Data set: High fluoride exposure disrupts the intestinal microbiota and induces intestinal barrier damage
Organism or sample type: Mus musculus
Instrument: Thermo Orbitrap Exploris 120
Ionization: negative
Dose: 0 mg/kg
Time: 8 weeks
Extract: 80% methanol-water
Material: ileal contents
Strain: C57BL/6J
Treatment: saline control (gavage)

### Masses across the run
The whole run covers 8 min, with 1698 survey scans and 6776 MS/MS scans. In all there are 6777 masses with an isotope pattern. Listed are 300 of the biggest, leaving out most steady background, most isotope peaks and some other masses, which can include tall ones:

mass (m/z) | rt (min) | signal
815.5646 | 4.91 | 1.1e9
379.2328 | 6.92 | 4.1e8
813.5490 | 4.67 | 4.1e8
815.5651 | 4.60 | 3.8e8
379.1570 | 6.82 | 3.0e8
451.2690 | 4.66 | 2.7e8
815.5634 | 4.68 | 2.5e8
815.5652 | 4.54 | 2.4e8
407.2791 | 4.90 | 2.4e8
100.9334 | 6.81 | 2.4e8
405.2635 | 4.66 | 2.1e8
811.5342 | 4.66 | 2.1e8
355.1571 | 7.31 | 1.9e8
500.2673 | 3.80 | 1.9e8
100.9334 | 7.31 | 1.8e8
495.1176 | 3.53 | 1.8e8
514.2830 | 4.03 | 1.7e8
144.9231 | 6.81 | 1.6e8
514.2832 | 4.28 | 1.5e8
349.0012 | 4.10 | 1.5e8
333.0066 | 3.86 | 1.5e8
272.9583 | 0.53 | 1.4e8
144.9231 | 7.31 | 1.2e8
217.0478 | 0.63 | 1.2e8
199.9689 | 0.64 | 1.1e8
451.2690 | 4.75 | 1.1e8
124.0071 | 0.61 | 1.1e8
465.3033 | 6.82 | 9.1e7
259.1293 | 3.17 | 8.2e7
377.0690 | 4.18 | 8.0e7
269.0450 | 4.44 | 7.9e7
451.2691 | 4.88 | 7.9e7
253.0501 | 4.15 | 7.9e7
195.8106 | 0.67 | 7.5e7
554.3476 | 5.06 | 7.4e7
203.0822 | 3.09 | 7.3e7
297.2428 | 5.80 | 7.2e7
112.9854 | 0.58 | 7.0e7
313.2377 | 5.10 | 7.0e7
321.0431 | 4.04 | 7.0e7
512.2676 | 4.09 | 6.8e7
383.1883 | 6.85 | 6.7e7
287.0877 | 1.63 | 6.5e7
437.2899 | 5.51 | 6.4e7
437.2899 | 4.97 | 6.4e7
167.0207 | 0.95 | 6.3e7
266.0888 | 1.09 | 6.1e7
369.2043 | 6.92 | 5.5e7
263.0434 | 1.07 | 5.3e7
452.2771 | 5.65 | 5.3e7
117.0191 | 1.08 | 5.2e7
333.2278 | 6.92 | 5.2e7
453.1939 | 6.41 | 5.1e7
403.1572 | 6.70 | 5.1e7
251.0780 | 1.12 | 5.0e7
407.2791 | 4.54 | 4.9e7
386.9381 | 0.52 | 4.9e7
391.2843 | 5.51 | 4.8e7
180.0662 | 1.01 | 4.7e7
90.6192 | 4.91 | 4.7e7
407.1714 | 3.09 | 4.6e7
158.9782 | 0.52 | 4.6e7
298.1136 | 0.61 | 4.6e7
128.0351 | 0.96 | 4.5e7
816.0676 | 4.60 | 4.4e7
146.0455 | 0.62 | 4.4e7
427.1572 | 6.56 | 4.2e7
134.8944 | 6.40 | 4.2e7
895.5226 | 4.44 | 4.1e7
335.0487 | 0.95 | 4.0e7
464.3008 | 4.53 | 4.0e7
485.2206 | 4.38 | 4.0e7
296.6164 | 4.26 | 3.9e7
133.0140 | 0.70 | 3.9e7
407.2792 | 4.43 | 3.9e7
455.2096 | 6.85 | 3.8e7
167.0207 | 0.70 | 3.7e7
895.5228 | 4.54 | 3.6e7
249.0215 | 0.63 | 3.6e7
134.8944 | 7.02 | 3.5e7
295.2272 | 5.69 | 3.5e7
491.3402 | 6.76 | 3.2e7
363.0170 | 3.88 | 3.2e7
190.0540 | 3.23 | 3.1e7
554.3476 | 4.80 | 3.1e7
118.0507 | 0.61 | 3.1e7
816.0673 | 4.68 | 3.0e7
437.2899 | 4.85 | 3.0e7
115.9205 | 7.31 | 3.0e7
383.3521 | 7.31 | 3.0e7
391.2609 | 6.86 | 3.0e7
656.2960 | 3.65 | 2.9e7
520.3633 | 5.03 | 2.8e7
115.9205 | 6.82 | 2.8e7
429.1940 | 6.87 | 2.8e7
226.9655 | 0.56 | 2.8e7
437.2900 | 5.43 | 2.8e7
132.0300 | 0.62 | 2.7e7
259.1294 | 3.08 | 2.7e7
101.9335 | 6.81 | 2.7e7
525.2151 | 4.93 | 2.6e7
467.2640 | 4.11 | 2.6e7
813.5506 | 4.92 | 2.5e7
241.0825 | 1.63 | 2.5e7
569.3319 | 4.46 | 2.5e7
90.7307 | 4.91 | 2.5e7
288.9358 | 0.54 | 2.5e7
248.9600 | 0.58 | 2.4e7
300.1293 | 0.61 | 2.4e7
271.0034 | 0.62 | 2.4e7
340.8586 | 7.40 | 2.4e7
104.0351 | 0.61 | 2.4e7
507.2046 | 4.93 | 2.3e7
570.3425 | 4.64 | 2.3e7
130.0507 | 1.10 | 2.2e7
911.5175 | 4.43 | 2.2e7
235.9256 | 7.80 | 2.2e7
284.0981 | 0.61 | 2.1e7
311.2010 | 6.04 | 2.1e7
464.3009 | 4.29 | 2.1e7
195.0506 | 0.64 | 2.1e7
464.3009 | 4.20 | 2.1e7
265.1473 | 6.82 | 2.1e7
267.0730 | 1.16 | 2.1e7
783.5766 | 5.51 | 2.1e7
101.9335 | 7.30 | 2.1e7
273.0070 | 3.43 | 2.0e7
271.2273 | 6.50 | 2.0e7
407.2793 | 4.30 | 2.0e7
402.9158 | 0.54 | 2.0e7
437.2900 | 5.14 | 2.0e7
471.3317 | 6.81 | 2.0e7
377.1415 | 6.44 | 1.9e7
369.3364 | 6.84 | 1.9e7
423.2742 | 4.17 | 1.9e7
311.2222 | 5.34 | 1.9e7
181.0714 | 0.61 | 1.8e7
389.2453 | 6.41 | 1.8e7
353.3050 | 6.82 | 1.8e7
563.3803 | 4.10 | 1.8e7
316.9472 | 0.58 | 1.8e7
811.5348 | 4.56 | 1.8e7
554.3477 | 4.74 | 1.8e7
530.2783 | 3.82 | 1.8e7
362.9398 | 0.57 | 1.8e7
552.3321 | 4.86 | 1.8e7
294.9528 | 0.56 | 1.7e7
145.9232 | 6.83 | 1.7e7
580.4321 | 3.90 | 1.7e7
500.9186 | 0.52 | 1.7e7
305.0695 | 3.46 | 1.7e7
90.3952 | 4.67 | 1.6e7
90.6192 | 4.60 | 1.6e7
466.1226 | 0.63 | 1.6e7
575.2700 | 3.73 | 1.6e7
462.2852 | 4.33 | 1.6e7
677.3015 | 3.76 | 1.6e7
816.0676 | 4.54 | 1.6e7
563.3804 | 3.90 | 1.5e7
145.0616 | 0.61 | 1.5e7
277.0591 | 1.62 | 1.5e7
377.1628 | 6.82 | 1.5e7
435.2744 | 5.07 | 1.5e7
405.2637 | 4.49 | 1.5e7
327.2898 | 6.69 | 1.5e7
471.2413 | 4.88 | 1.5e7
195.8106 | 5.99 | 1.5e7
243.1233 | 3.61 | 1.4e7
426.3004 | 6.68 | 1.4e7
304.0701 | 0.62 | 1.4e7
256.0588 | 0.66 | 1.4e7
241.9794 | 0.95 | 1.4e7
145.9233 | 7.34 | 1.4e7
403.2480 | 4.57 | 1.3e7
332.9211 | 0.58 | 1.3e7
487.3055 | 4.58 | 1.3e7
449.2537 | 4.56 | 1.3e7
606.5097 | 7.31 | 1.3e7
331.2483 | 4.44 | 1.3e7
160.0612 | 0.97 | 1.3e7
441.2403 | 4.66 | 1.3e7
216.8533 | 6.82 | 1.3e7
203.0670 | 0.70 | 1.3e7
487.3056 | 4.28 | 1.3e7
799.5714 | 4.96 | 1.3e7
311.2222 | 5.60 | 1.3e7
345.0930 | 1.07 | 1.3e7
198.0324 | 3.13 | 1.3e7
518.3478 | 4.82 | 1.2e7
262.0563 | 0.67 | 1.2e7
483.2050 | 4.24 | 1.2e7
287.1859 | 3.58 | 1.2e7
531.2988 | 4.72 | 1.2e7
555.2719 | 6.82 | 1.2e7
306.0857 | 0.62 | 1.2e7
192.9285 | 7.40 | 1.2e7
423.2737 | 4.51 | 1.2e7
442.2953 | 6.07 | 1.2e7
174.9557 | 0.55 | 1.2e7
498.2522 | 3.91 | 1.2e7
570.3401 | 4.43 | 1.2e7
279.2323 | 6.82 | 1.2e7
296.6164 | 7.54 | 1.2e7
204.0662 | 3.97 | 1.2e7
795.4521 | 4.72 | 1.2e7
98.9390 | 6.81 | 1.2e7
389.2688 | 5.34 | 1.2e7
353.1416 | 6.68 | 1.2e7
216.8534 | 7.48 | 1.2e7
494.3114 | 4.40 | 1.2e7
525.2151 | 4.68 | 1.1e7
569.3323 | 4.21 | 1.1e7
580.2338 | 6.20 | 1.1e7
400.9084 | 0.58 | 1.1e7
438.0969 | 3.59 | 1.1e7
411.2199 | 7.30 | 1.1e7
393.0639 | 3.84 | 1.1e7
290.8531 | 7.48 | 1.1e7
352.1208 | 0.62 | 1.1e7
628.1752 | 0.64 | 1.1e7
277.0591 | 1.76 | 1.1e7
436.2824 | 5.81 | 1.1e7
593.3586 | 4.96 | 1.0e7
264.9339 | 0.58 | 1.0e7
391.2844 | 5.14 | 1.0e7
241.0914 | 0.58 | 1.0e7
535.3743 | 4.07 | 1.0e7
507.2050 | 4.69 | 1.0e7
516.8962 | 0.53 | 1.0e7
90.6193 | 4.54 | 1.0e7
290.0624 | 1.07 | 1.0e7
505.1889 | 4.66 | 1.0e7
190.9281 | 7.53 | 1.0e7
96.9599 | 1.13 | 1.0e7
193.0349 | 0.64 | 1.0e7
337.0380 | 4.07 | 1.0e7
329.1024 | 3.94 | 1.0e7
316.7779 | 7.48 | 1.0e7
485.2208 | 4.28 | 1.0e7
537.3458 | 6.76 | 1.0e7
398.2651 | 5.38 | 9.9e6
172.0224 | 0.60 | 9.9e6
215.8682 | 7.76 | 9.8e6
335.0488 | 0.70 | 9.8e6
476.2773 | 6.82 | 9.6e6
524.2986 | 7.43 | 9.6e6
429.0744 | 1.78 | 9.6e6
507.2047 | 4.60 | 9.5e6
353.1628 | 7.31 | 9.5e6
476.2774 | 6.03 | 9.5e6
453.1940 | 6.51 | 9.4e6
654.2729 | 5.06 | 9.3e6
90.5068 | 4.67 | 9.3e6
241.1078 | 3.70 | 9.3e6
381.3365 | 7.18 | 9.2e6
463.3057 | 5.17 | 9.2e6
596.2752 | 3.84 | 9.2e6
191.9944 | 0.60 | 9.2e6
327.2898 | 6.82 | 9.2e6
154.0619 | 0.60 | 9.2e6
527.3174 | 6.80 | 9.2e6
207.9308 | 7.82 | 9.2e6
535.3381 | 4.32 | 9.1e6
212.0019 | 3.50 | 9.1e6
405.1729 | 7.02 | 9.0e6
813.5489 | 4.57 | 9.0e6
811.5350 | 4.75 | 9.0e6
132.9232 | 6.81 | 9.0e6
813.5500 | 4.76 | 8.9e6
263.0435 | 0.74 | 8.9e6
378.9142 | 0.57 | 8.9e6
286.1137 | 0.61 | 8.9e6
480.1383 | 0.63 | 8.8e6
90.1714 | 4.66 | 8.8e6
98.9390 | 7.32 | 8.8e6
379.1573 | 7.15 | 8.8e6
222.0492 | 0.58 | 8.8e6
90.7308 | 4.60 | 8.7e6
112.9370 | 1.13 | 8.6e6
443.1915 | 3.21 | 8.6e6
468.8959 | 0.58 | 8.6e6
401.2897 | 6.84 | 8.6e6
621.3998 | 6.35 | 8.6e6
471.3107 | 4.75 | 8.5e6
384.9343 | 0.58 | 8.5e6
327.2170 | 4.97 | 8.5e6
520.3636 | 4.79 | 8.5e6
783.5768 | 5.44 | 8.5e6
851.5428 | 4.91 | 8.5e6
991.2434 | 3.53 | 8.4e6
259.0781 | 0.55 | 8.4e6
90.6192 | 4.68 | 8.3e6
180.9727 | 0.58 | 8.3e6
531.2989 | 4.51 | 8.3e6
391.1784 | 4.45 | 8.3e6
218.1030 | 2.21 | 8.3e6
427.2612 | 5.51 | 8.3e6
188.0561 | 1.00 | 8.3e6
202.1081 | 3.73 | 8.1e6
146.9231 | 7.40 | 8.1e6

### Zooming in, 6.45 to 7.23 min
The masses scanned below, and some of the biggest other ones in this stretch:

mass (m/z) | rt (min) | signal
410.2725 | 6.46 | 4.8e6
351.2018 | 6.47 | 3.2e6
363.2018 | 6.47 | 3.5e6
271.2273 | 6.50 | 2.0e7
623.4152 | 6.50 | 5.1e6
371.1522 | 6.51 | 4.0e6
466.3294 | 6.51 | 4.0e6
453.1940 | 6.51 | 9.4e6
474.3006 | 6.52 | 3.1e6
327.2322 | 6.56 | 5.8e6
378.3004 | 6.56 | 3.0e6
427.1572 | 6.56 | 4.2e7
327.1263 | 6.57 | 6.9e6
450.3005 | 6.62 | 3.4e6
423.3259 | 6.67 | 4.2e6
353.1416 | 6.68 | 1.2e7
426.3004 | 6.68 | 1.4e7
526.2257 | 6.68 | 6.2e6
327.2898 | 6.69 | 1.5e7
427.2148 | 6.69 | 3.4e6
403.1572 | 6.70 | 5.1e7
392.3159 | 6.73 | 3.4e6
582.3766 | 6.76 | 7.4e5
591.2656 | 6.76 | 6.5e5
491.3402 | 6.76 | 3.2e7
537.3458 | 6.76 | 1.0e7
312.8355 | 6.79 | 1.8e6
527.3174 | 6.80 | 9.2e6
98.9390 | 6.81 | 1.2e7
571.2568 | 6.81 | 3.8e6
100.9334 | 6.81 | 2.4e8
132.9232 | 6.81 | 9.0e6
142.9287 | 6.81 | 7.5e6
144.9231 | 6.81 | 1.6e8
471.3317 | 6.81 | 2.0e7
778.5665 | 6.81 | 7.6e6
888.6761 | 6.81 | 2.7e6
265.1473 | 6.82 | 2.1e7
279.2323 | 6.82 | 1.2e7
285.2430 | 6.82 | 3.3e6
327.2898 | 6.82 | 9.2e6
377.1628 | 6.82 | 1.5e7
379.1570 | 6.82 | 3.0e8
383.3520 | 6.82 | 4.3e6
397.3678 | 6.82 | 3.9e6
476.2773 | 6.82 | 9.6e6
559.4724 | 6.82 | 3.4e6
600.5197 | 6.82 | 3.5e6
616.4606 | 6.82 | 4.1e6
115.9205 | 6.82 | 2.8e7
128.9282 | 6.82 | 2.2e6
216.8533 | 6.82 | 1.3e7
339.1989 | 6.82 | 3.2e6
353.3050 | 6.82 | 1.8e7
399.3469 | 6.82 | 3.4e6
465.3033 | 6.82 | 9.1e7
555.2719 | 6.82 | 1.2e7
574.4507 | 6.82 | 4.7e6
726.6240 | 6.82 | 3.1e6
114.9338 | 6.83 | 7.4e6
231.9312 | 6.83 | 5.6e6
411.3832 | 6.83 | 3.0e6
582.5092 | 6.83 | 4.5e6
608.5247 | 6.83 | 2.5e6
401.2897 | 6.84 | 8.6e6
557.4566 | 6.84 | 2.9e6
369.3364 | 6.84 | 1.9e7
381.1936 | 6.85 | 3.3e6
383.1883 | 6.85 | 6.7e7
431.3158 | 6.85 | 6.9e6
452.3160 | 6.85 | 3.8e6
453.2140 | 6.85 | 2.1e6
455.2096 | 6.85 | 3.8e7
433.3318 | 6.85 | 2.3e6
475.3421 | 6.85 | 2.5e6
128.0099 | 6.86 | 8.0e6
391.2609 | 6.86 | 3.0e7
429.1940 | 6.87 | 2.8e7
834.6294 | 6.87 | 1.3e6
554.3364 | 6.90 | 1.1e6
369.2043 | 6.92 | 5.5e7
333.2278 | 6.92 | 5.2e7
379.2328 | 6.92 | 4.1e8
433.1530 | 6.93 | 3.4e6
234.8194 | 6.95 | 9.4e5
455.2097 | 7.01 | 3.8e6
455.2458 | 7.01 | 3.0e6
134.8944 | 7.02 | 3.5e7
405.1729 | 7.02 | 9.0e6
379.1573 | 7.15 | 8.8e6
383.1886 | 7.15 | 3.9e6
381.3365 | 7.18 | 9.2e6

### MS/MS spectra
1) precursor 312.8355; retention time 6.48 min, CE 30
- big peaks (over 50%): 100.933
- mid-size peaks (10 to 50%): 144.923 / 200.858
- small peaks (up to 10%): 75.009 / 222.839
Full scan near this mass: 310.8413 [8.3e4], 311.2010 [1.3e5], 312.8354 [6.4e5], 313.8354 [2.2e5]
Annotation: Likely inorganic or metal-containing ion.

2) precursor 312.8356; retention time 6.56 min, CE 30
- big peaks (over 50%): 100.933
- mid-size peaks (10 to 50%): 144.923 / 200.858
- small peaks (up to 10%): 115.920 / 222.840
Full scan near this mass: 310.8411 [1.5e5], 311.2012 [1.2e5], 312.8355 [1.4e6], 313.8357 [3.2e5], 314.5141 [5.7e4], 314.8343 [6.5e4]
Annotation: Likely inorganic or metal-containing ion.

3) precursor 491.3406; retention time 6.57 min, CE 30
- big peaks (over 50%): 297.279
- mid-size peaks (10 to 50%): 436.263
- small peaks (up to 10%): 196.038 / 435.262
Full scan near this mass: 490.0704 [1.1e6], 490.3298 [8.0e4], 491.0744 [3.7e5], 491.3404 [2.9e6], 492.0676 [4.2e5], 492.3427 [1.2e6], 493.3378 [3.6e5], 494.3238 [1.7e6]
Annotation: Candidate ion formulas, none certain: C26H51O6S- 0.14.

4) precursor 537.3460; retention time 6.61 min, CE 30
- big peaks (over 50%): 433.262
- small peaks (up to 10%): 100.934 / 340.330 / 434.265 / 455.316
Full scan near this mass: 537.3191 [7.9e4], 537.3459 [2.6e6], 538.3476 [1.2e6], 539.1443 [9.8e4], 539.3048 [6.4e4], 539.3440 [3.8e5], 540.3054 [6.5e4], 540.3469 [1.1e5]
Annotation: Candidate ion formulas, none certain: C27H53O8S- 0.16.

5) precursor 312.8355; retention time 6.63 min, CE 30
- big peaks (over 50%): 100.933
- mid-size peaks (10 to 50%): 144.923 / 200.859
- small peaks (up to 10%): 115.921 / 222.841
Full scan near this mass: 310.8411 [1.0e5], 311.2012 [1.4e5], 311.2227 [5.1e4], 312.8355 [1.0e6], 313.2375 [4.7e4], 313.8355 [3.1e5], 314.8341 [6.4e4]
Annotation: Likely inorganic or metal-containing ion.

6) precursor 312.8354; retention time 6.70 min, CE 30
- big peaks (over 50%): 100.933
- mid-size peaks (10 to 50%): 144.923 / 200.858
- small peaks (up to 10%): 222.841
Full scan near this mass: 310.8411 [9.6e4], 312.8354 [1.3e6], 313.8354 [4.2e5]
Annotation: Likely inorganic or metal-containing ion.

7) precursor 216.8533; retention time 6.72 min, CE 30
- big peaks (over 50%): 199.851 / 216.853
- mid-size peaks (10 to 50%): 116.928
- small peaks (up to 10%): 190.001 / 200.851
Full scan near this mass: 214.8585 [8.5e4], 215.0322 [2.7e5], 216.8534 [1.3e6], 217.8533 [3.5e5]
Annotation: Likely inorganic or metal-containing ion.

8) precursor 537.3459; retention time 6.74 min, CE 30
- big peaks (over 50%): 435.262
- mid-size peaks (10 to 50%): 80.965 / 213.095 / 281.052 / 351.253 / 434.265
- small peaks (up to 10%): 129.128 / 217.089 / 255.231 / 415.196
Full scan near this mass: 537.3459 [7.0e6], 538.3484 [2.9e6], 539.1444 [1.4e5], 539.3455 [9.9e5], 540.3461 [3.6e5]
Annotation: No annotation.

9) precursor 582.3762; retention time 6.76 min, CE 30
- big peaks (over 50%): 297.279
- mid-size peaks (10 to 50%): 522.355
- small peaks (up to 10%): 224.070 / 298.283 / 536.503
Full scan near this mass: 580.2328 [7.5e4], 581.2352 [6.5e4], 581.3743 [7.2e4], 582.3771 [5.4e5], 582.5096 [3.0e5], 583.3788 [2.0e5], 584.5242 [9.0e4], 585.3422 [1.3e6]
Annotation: Lipid: LPC 19:0 (C27H56NO7P, [M+HCOO]-). The spectrum gives chain length, not branching or attachment site.
Annotated peaks:
  522.355 C26H53NO7P- (C2H4O2 lost)
  297.279 C19H37O2-
  224.070 C7H15NO5P-

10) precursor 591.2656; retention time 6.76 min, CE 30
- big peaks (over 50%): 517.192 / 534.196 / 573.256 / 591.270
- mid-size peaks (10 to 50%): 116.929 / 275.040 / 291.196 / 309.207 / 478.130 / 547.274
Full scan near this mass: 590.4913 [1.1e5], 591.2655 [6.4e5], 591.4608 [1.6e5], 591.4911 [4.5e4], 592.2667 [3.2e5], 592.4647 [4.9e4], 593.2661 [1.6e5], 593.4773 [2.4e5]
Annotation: Precursor loses H2O to 573.256. Candidate ion formulas, none certain: C27H43O14- 0.90. If C27H43O14-: fragment formulas: 573.256 C27H41O13-, 547.274 C26H43O12-, 517.192 C23H33O13-, 309.207 C18H29O4-, 291.196 C18H27O3-, 275.040 C10H11O9-.

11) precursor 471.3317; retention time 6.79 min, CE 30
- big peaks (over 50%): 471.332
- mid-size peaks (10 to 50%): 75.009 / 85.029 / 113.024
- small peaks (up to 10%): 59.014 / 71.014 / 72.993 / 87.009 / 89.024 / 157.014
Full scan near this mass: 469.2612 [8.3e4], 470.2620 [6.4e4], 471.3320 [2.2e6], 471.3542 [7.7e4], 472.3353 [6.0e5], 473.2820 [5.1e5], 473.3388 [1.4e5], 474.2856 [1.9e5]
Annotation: Ion formula probably C26H47O7-.
Annotated peaks:
  471.332 precursor
  157.014 C6H5O5-
  113.024 C5H5O3-
  89.024 C3H5O3-
  87.009 C3H3O3-
  85.029 C4H5O2-
  75.009 C2H3O3-
  72.993 C2HO3-
  71.014 C3H3O2-
  59.014 C2H3O2-

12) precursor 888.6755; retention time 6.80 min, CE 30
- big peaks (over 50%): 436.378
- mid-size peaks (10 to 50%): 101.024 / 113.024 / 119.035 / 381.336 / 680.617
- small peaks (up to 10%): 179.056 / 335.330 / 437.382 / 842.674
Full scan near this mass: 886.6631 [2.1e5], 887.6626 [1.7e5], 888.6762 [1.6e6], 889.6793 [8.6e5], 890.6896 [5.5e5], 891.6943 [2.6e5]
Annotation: Ion formula C49H94NO12-; adduct and structure open.
Annotated peaks:
  680.617 C42H82NO5-
  436.378 C27H50NO3-
  381.336 C24H45O3-
  179.056 C6H11O6-
  119.035 C4H7O4-
  113.024 C5H5O3-
  101.024 C4H5O3-

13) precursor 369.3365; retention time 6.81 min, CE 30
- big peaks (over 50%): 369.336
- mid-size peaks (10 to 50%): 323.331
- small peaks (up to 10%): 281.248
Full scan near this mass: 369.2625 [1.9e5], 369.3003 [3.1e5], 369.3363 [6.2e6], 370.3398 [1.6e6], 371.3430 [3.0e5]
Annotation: Ion formula C23H45O3-; adduct and structure open.
Annotated peaks:
  369.336 precursor
  323.331 C22H43O- (CH2O2 lost)
  281.248 C18H33O2- (C5H12O lost)

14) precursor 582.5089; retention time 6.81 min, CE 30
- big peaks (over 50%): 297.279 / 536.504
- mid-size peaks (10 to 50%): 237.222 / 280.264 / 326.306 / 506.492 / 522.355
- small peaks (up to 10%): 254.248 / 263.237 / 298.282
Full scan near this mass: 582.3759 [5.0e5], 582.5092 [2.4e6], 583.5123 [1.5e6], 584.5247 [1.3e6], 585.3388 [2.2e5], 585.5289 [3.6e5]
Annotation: Ion formula C35H68NO5-; adduct and structure open. Class: Sphingolipids.
Annotated peaks:
  536.504 C34H66NO3- (CH2O2 lost)
  506.492 C33H64NO2- (C2H4O3 lost)
  326.306 C20H40NO2-
  297.279 C19H37O2-
  280.264 C18H34NO-
  263.237 C18H31O-
  254.248 C16H32NO-
  237.222 C16H29O-

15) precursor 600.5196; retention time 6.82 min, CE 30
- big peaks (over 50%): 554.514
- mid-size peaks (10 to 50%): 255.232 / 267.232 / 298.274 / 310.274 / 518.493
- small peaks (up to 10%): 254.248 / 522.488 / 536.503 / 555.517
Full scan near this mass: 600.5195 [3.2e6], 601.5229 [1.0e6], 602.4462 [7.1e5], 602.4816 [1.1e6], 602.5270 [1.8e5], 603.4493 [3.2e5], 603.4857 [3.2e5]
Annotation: Ion formula C35H70NO6-; adduct and structure open. Class: Sphingolipids.
Annotated peaks:
  554.514 C34H68NO4- (CH2O2 lost)
  536.503 C34H66NO3- (CH2O2 + H2O lost)
  522.488 C33H64NO3- (C2H6O3 lost)
  518.493 C34H64NO2-
  310.274 C19H36NO2-
  298.274 C18H36NO2-
  267.232 C17H31O2-
  255.232 C16H31O2-
  254.248 C16H32NO-

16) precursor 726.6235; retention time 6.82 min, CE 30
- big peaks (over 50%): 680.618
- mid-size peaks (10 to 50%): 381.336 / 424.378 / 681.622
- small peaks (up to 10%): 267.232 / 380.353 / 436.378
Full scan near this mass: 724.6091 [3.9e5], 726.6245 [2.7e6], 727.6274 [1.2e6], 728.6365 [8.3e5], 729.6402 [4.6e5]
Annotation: Ion formula C43H84NO7-; adduct and structure open. Class: Sphingolipids.
Annotated peaks:
  680.618 C42H82NO5- (CH2O2 lost)
  436.378 C27H50NO3-
  424.378 C26H50NO3-
  381.336 C24H45O3-

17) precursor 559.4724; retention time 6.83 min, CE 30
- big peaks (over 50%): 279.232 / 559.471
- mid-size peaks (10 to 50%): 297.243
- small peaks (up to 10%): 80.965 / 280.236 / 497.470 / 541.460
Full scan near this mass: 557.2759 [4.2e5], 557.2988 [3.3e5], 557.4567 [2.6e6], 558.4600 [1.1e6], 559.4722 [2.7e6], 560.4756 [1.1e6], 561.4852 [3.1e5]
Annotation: Ion formula C36H63O4-; adduct and structure open.
Annotated peaks:
  559.471 precursor
  297.243 C18H33O3-
  279.232 C18H31O2-

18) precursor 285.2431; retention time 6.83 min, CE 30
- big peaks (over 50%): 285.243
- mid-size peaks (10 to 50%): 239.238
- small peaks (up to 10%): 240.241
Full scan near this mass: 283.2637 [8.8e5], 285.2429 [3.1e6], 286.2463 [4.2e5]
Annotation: Ion formula C17H33O3-; adduct and structure open.
Annotated peaks:
  285.243 precursor
  239.238 C16H31O- (CH2O2 lost)

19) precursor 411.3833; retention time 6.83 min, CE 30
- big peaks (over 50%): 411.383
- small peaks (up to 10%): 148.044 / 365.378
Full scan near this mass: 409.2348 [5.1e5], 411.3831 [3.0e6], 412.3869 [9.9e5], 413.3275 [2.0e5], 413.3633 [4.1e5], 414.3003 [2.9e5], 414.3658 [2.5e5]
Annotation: Ion formula C26H51O3-; adduct and structure open.
Annotated peaks:
  411.383 precursor
  365.378 C25H49O- (CH2O2 lost)

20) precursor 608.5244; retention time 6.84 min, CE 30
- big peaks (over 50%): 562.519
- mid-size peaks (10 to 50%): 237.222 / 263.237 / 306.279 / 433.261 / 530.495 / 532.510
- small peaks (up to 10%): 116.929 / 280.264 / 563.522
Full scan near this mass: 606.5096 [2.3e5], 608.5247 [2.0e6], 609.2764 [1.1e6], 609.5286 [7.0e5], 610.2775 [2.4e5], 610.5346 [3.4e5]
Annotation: Ion formula C37H70NO5-; adduct and structure open. Class: Sphingolipids.
Annotated peaks:
  562.519 C36H68NO3- (CH2O2 lost)
  532.510 C35H66NO2- (C2H4O3 lost)
  306.279 C20H36NO-
  280.264 C18H34NO-
  263.237 C18H31O-
  237.222 C16H29O-

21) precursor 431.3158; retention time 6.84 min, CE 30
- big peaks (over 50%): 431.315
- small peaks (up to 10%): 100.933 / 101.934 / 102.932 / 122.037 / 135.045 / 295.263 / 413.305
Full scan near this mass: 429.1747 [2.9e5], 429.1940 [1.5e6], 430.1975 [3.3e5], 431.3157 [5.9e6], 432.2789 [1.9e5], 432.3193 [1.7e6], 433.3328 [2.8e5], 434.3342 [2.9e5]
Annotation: Ion formula C27H43O4-; adduct and structure open.
Annotated peaks:
  431.315 precursor
  413.305 C27H41O3- (H2O lost)
  295.263 C19H35O2-
  135.045 C8H7O2-
  122.037 C7H6O2-•

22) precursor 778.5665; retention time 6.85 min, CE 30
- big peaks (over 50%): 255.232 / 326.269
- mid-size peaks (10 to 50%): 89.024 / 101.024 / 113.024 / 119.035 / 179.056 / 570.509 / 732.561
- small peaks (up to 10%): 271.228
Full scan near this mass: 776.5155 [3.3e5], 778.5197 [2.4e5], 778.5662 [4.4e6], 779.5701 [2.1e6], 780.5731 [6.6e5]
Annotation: Ion formula C41H80NO12-; adduct and structure open.
Annotated peaks:
  732.561 C40H78NO10- (CH2O2 lost)
  570.509 C34H68NO5-
  326.269 C19H36NO3-
  271.228 C16H31O3-
  255.232 C16H31O2-
  179.056 C6H11O6-
  119.035 C4H7O4-
  113.024 C5H5O3-
  101.024 C4H5O3-
  89.024 C3H5O3-

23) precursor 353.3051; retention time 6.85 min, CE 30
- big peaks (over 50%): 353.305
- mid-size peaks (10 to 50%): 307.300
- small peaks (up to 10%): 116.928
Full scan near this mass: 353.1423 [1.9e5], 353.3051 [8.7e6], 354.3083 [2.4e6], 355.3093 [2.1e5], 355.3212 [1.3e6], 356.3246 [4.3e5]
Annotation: Ion formula C22H41O3-; adduct and structure open.
Annotated peaks:
  353.305 precursor
  307.300 C21H39O- (CH2O2 lost)

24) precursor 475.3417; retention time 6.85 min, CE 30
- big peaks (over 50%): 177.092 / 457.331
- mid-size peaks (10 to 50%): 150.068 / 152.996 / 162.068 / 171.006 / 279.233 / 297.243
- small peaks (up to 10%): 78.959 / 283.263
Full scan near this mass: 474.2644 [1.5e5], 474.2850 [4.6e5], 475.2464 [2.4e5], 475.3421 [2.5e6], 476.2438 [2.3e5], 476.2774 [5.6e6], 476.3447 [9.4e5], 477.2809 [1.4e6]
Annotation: Ion formula C29H47O5-; adduct and structure open.
Annotated peaks:
  457.331 C29H45O4- (H2O lost)
  297.243 C18H33O3-
  283.263 C18H35O2-
  279.233 C18H31O2-
  177.092 C11H13O2-
  162.068 C10H10O2-•
  150.068 C9H10O2-•

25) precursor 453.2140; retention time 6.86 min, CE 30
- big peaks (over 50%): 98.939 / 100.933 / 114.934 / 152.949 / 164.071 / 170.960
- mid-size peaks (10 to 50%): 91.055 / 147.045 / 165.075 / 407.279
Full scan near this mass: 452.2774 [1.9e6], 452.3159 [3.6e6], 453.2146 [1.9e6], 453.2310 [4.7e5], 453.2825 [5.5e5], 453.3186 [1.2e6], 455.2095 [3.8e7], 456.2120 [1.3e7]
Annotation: Unknown. The spectrum may be mixed.

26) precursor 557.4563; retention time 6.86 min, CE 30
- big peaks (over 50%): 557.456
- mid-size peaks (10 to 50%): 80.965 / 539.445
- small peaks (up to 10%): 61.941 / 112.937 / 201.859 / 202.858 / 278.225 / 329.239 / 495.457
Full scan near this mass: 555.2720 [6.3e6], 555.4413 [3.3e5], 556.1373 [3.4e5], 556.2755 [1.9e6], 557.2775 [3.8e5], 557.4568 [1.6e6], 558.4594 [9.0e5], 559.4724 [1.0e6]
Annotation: Ion formula C36H61O4-; adduct and structure open.

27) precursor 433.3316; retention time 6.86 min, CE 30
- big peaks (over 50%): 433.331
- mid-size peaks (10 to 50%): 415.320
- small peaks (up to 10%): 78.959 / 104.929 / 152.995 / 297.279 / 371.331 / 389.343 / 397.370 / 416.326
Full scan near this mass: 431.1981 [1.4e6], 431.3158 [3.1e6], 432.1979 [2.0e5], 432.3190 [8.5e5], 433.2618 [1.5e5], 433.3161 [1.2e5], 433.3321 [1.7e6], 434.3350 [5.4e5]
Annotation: Likely formula C27H46O4 ([M-H]-, ion C27H45O4-).
Annotated peaks:
  433.331 precursor
  415.320 C27H43O3- (H2O lost)
  371.331 C26H43O- (CH2O3 lost)
  297.279 C19H37O2-

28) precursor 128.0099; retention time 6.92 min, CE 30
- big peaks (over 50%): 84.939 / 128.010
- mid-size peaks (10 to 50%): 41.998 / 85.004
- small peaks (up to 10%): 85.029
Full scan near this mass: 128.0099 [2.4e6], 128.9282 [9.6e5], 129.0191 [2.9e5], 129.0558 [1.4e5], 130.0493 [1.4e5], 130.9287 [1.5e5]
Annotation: Ion formula C3H2N3O3-; adduct and structure open.

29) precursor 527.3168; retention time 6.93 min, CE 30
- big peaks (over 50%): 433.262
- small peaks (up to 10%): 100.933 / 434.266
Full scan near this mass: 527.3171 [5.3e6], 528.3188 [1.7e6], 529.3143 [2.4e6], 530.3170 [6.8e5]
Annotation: Candidate ion formulas, none certain: C26H48N4O3PS- 0.19.

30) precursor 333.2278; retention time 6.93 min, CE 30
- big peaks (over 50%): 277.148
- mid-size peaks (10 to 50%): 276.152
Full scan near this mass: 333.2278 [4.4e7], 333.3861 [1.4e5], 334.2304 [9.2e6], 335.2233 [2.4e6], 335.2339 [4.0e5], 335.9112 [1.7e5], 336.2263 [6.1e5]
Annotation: Ion formula C17H33O6-; adduct and structure open. This scan alone may not settle the call. Some main peaks are unassigned, so the spectrum may be mixed.

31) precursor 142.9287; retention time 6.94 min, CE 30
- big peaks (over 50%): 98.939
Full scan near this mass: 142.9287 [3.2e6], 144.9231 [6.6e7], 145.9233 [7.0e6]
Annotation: Likely inorganic or metal-containing ion. This scan alone may not settle the call.

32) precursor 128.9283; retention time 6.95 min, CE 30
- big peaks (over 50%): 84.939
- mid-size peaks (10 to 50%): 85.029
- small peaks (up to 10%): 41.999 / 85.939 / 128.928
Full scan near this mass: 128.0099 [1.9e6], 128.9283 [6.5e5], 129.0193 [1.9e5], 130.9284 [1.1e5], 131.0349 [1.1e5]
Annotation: Likely inorganic or metal-containing ion.

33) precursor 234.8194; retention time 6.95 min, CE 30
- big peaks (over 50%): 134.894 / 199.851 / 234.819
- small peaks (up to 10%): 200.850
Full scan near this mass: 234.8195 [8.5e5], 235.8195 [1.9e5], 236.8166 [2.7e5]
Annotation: Likely inorganic or metal-containing ion.

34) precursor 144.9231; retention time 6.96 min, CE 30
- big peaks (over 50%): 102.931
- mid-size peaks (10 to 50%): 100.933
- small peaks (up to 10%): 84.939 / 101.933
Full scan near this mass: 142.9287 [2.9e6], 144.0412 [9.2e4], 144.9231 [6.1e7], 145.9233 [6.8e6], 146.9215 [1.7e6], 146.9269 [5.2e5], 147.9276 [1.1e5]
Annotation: Likely inorganic or metal-containing ion.

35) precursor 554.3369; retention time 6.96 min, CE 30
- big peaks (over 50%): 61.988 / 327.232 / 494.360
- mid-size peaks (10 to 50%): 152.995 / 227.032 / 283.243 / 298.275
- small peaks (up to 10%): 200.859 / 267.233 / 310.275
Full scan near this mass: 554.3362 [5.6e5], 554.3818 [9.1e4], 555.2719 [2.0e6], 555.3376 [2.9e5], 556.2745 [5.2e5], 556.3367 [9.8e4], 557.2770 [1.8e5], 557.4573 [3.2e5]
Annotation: Candidate ion formulas, none certain: C26H54NO7P2- 0.86. If C26H54NO7P2-: assigned product ions: 310.275 C19H36NO2-, 298.275 C18H36NO2-, 283.243 C21H31-, 267.233 C17H31O2-.

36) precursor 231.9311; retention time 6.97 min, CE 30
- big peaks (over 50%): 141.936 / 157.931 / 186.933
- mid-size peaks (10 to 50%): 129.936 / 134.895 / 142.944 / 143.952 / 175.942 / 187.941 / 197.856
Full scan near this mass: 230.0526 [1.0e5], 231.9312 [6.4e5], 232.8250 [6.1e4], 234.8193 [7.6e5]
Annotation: Likely inorganic or metal-containing ion.

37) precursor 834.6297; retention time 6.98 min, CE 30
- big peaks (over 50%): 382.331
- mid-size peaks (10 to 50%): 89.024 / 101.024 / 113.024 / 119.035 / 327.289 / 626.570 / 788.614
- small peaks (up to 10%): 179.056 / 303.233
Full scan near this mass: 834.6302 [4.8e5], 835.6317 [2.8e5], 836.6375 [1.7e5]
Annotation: Likely formula C44H87NO10 ([M+HCOO]-, ion C45H88NO12-).
Annotated peaks:
  382.331 C23H44NO3-
  327.289 C20H39O3-
  303.233 C20H31O2-
  179.056 C6H11O6-
  119.035 C4H7O4-
  113.024 C5H5O3-
  101.024 C4H5O3-
  89.024 C3H5O3-

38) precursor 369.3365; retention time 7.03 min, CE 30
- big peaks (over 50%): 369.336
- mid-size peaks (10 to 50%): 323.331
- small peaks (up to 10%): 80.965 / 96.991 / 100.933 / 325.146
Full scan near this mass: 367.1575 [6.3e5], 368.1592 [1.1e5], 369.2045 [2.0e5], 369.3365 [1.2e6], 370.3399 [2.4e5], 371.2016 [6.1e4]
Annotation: Ion formula C23H45O3-; adduct and structure open. Class: Fatty Acyls.
Annotated peaks:
  369.336 precursor
  323.331 C22H43O- (CH2O2 lost)

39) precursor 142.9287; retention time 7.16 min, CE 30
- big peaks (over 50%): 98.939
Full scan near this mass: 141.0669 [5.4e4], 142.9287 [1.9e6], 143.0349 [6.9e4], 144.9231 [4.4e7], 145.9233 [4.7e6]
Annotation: Likely inorganic or metal-containing ion. This scan alone may not settle the call.

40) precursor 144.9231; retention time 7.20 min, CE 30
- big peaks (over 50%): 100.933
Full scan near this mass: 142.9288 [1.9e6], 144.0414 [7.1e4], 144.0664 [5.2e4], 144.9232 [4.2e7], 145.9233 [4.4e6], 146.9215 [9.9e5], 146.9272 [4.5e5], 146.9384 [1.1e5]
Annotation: Likely inorganic or metal-containing ion. This scan alone may not settle the call.

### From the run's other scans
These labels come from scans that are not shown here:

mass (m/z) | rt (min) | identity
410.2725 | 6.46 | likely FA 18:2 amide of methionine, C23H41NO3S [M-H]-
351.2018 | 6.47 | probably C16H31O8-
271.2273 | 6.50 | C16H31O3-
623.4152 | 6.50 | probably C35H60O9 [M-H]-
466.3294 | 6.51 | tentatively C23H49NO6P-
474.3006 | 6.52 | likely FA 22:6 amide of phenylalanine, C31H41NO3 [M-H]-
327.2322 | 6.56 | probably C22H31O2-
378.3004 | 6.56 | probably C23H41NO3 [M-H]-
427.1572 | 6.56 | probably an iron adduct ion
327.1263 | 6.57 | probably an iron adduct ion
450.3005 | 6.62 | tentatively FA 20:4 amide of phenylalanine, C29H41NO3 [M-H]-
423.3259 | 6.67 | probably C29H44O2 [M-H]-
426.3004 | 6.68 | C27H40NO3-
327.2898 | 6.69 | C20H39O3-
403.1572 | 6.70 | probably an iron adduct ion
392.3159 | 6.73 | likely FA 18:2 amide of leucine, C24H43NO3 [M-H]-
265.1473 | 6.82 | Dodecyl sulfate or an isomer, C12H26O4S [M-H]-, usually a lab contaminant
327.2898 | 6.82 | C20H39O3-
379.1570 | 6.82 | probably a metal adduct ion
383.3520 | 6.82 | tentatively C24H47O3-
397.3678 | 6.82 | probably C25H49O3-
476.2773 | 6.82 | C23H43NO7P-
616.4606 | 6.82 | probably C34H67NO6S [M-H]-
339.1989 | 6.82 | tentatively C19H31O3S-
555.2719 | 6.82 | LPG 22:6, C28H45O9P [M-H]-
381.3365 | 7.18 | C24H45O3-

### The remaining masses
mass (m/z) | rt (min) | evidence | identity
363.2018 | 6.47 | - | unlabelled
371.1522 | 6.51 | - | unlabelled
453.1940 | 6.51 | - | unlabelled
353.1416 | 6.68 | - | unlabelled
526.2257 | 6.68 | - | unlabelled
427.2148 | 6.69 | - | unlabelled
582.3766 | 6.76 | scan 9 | LPC 19:0, C27H56NO7P [M+HCOO]-
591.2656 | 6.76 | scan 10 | unlabelled
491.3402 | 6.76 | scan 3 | unlabelled
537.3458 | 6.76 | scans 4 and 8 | unlabelled
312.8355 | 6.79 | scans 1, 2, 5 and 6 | probably an inorganic or metal-containing ion
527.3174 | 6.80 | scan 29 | unlabelled
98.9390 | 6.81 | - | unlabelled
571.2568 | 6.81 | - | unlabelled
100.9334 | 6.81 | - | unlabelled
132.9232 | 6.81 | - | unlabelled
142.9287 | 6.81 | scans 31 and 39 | probably an inorganic or metal-containing ion
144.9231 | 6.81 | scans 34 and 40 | probably an inorganic or metal-containing ion
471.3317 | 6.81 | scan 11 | tentatively C26H47O7-
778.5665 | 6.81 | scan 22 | C41H80NO12-
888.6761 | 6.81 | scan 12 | C49H94NO12-
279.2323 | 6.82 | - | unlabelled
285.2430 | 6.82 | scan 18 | C17H33O3-
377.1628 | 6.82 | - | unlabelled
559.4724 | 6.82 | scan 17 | C36H63O4-
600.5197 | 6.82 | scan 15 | C35H70NO6-
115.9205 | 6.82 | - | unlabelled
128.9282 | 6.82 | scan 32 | probably an inorganic or metal-containing ion
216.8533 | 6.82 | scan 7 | probably an inorganic or metal-containing ion
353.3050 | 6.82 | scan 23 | C22H41O3-
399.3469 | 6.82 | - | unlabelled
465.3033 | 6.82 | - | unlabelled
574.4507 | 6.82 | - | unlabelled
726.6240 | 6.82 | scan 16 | C43H84NO7-
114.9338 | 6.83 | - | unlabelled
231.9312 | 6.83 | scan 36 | probably an inorganic or metal-containing ion
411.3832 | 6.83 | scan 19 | C26H51O3-
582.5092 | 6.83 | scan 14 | C35H68NO5-
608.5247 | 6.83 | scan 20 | C37H70NO5-
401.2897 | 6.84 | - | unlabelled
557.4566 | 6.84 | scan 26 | probably C36H61O4-
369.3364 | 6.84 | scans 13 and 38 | C23H45O3-
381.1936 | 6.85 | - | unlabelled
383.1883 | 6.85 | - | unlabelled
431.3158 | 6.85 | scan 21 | C27H43O4-
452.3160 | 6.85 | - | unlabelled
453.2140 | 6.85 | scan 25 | unlabelled
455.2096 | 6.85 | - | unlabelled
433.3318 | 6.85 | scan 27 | probably C27H46O4 [M-H]-
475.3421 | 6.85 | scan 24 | C29H47O5-
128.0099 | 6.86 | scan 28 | probably C3H2N3O3-
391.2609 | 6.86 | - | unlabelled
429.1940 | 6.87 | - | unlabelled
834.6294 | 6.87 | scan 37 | probably C44H87NO10 [M+HCOO]-
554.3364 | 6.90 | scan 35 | unlabelled
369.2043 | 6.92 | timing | probably [M+Cl]- of the molecule that gives 333.2278 (C17H34O6)
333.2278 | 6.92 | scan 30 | probably C17H33O6- (the spectrum may be mixed), which with 379.2328 and 369.2043 fits [M-H]- of C17H34O6
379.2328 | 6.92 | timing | probably [M+HCOO]- of the molecule that gives 333.2278 (C17H34O6)
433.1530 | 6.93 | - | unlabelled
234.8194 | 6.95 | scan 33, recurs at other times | probably an inorganic or metal-containing ion (perhaps background, or a peak's tail)
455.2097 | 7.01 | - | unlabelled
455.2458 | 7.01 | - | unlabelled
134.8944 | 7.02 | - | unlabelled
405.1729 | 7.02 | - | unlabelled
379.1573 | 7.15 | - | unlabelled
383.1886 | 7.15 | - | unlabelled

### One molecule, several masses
- At 6.92 min, 3 masses probably come from one molecule, C17H34O6: 333.2278 [M-H]-, 379.2328 [M+HCOO]- and 369.2043 [M+Cl]-.